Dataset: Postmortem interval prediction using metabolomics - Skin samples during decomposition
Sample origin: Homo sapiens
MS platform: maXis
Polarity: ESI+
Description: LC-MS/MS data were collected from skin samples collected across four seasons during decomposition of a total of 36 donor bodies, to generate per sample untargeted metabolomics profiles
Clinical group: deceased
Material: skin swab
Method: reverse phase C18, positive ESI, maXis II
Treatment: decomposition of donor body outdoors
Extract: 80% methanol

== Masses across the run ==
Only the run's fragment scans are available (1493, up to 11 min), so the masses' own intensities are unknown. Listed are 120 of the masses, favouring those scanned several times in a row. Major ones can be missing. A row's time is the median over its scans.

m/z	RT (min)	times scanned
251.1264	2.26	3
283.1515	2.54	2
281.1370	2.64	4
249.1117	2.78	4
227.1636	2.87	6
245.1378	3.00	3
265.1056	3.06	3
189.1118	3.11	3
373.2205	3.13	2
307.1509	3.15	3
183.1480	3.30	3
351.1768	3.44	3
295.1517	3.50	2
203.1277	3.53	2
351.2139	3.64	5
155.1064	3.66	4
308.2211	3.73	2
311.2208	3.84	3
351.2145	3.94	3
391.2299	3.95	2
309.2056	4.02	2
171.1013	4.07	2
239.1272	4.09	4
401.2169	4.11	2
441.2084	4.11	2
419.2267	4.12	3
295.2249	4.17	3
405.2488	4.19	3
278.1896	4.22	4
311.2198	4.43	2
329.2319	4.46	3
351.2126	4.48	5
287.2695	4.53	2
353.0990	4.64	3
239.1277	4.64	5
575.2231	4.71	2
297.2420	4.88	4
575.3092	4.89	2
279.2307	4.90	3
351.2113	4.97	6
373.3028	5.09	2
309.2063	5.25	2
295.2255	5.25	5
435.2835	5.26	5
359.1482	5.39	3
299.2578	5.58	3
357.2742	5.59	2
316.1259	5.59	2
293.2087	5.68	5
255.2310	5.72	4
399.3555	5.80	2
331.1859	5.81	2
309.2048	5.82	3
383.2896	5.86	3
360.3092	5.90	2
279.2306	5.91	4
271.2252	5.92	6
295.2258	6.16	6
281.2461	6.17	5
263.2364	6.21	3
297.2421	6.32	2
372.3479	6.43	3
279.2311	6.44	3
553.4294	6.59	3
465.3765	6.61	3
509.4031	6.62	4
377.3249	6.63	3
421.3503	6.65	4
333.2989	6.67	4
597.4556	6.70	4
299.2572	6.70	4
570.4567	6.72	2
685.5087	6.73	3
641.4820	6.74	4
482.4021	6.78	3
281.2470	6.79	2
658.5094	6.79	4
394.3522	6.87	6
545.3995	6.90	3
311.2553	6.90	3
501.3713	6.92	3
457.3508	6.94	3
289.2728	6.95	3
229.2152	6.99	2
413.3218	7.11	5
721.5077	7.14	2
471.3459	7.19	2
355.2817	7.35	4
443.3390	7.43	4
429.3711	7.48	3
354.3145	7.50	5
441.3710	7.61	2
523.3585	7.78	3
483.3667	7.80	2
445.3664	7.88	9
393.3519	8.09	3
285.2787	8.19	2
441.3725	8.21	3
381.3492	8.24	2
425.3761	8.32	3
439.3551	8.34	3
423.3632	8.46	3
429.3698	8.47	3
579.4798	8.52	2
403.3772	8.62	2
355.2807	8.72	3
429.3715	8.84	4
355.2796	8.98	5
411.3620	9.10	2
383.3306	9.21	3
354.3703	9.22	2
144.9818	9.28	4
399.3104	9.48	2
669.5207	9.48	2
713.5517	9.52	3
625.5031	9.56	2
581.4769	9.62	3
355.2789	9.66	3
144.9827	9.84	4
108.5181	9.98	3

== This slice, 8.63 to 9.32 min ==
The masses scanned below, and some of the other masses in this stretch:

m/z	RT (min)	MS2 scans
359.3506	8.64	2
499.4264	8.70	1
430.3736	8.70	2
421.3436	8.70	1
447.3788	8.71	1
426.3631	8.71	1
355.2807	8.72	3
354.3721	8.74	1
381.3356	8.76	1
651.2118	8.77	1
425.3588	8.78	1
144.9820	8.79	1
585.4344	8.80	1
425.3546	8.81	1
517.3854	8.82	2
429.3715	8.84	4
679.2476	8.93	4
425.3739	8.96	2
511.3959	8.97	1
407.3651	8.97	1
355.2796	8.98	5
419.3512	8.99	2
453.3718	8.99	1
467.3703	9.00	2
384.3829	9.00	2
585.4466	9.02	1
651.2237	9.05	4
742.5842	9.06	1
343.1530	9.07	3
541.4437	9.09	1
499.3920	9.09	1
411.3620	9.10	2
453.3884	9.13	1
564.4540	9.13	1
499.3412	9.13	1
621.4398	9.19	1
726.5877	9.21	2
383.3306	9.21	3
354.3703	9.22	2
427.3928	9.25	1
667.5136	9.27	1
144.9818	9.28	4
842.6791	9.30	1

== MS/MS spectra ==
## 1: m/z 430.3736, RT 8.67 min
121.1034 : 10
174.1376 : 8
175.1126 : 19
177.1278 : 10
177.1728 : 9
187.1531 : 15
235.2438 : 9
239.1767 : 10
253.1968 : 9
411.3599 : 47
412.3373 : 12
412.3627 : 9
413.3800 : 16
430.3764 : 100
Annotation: Candidate ion formulas, none certain: C27H48N3O+ 0.12. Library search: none.

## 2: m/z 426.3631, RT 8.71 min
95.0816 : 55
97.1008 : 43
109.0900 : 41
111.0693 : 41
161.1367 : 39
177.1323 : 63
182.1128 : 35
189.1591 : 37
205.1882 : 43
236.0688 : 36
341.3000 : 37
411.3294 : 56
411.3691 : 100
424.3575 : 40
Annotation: By mass alone: 97.1008 C7H13+. No confident formula. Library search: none.

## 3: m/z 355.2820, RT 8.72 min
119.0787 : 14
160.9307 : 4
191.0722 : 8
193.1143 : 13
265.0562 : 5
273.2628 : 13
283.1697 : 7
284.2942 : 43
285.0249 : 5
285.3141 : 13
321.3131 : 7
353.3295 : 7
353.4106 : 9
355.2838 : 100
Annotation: Best ion formula, uncertain: C21H39O4+. This scan alone may not settle the call.

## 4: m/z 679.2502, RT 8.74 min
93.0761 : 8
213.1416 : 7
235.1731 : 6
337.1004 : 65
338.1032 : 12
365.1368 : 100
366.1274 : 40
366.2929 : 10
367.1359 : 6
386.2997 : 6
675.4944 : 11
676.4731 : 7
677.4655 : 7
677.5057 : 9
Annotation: No confident formula. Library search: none.

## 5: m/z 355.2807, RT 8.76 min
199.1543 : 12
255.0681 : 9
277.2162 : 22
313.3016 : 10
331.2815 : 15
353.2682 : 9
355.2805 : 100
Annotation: Best ion formula, uncertain: C21H39O4+. This scan alone may not settle the call.

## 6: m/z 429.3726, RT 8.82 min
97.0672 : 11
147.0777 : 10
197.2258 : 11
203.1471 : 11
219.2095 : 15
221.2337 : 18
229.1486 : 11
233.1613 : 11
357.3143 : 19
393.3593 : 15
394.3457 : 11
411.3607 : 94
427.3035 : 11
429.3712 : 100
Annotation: Best ion formula, uncertain: C29H49O2+. Estimated probability 0.90.
Peaks:
- m/z 429.3712 C29H49O2+ (precursor)
- m/z 411.3607 C29H47O+ loss of H2O
- m/z 357.3143 C25H41O+ loss of C4H8O
- m/z 219.2095 C16H27+
- m/z 197.2258 C14H29+

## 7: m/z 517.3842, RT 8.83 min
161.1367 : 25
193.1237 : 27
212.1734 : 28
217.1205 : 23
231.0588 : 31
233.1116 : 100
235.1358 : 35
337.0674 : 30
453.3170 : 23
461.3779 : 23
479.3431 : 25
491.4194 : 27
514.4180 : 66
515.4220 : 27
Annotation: Ion formula C30H54NaO5+; adduct and structure open. This scan alone may not settle the call. Much of the strong signal is not assigned to this ion.

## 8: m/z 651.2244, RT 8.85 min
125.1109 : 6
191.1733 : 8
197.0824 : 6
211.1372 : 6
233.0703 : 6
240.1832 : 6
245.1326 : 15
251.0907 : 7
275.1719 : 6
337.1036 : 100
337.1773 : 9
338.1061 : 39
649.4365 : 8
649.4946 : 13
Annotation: Best ion formula, uncertain: C36H36NaO10+. This scan alone may not settle the call. Estimated probability 0.78.
Peaks:
- m/z 197.0824 C10H13O4+

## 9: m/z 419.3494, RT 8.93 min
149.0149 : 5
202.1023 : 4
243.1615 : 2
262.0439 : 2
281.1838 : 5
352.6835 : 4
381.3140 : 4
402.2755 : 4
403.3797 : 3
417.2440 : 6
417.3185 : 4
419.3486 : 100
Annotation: Best ion formula, uncertain: C27H47O3+. This scan alone may not settle the call.

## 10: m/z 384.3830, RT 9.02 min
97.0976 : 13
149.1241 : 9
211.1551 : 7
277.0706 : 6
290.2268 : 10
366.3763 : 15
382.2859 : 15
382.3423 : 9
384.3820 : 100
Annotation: Best ion formula, uncertain: C24H50NO2+.

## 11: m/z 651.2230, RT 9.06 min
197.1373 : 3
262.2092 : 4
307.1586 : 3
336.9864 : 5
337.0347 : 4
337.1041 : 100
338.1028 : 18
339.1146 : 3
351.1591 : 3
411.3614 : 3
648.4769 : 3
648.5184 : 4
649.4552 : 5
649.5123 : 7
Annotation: Best ion formula, uncertain: C36H36NaO10+. This scan alone may not settle the call. Estimated probability 0.90.

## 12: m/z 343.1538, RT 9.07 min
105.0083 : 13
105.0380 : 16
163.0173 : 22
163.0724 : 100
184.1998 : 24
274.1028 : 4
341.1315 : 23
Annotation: Likely Di(propylene glycol) dibenzoate, CC(COCC(C)OC(=O)c1ccccc1)OC(=O)c1ccccc1 (C20H22O5, [M+H]+). Much of the strong signal is not assigned to this ion.

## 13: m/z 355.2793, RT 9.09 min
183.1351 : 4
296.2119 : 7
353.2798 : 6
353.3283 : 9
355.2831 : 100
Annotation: Best ion formula, uncertain: C21H39O4+. This scan alone may not settle the call.

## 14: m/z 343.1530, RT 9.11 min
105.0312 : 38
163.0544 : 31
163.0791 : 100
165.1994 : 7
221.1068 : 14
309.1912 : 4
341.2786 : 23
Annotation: [M+H]+ of C20H22O5; best candidate, uncertain: Di(propylene glycol) dibenzoate, CC(COCC(C)OC(=O)c1ccccc1)OC(=O)c1ccccc1. Much of the strong signal is not assigned to this ion.

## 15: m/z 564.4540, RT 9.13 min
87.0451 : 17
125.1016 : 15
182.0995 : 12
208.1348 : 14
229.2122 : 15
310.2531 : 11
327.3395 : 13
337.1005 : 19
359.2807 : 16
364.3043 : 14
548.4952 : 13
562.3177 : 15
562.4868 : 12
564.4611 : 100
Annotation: Best ion formula, uncertain: C32H63NNaO5+. This ion alone may not settle the call.

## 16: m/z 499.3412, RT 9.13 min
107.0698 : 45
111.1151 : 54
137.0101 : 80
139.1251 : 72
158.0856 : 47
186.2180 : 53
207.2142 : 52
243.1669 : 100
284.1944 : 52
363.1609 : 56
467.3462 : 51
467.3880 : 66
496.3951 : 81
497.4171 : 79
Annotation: By mass alone: 107.0698 C4H11O3+. No confident formula. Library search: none.

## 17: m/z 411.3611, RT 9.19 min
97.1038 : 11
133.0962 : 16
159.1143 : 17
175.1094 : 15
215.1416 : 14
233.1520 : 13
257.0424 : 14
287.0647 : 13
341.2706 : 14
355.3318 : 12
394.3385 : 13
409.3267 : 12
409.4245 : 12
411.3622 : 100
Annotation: Best ion formula, uncertain: C29H47O+. This scan alone may not settle the call. Much of the strong signal is not assigned to this ion.

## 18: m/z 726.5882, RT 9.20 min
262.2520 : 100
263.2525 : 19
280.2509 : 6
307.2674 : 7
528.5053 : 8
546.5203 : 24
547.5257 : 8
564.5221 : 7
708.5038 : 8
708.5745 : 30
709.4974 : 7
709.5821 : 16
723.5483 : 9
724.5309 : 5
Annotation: Tentatively the lipid HexCer 36:2;O2 (C42H79NO8, [M+H]+). Estimated probability 0.59.
Peaks:
- m/z 708.5745 C42H78NO7+ loss of H2O
- m/z 546.5203 C36H68NO2+
- m/z 262.2520 C18H32N+

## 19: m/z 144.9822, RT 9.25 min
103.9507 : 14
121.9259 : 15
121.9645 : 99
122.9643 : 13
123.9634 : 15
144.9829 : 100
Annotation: Best ion formula, uncertain: C5H2N2NaS+. This scan alone may not settle the call. Much of the strong signal is not assigned to this ion.

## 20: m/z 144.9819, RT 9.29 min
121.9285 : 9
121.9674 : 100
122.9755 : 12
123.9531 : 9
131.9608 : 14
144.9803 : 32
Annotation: Best ion formula, uncertain: C5H2N2NaS+. This scan alone may not settle the call. Much of the strong signal is not assigned to this ion.

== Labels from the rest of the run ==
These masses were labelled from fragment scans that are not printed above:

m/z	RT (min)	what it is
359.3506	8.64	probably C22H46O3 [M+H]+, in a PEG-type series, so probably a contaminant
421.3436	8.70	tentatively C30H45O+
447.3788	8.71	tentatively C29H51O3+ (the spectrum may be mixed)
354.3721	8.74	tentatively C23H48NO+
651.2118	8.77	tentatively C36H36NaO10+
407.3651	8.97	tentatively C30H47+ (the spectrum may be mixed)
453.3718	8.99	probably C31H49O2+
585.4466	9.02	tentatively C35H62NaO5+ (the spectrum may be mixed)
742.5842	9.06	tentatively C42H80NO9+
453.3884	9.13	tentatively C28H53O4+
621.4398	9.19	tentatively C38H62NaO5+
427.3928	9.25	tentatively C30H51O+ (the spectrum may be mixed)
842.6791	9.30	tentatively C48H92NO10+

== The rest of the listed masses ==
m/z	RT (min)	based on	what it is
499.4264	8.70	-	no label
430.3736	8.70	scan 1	no label
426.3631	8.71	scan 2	no label
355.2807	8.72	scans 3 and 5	tentatively C21H39O4+
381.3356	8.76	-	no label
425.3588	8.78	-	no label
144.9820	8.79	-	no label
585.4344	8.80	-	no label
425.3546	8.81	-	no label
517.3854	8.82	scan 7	probably C30H54NaO5+ (the spectrum may be mixed)
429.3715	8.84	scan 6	tentatively C29H49O2+
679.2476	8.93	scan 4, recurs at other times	no label (perhaps background, or a peak's tail)
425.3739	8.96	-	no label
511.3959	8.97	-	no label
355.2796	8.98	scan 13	tentatively C21H39O4+
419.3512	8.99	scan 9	tentatively C27H47O3+
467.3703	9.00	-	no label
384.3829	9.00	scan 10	tentatively C24H50NO2+
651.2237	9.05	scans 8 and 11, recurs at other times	tentatively C36H36NaO10+ (perhaps background, or a peak's tail)
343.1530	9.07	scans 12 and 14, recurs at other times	likely Di(propylene glycol) dibenzoate, C20H22O5 [M+H]+ (the spectrum may be mixed), usually a lab contaminant (perhaps background, or a peak's tail)
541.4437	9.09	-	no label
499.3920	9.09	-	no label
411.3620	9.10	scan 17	tentatively C29H47O+ (the spectrum may be mixed)
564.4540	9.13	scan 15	tentatively C32H63NNaO5+
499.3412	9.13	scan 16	no label
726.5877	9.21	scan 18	tentatively HexCer 36:2;O2, C42H79NO8 [M+H]+
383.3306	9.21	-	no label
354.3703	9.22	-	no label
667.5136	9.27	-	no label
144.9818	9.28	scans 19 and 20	tentatively C5H2N2NaS+ (the spectrum may be mixed)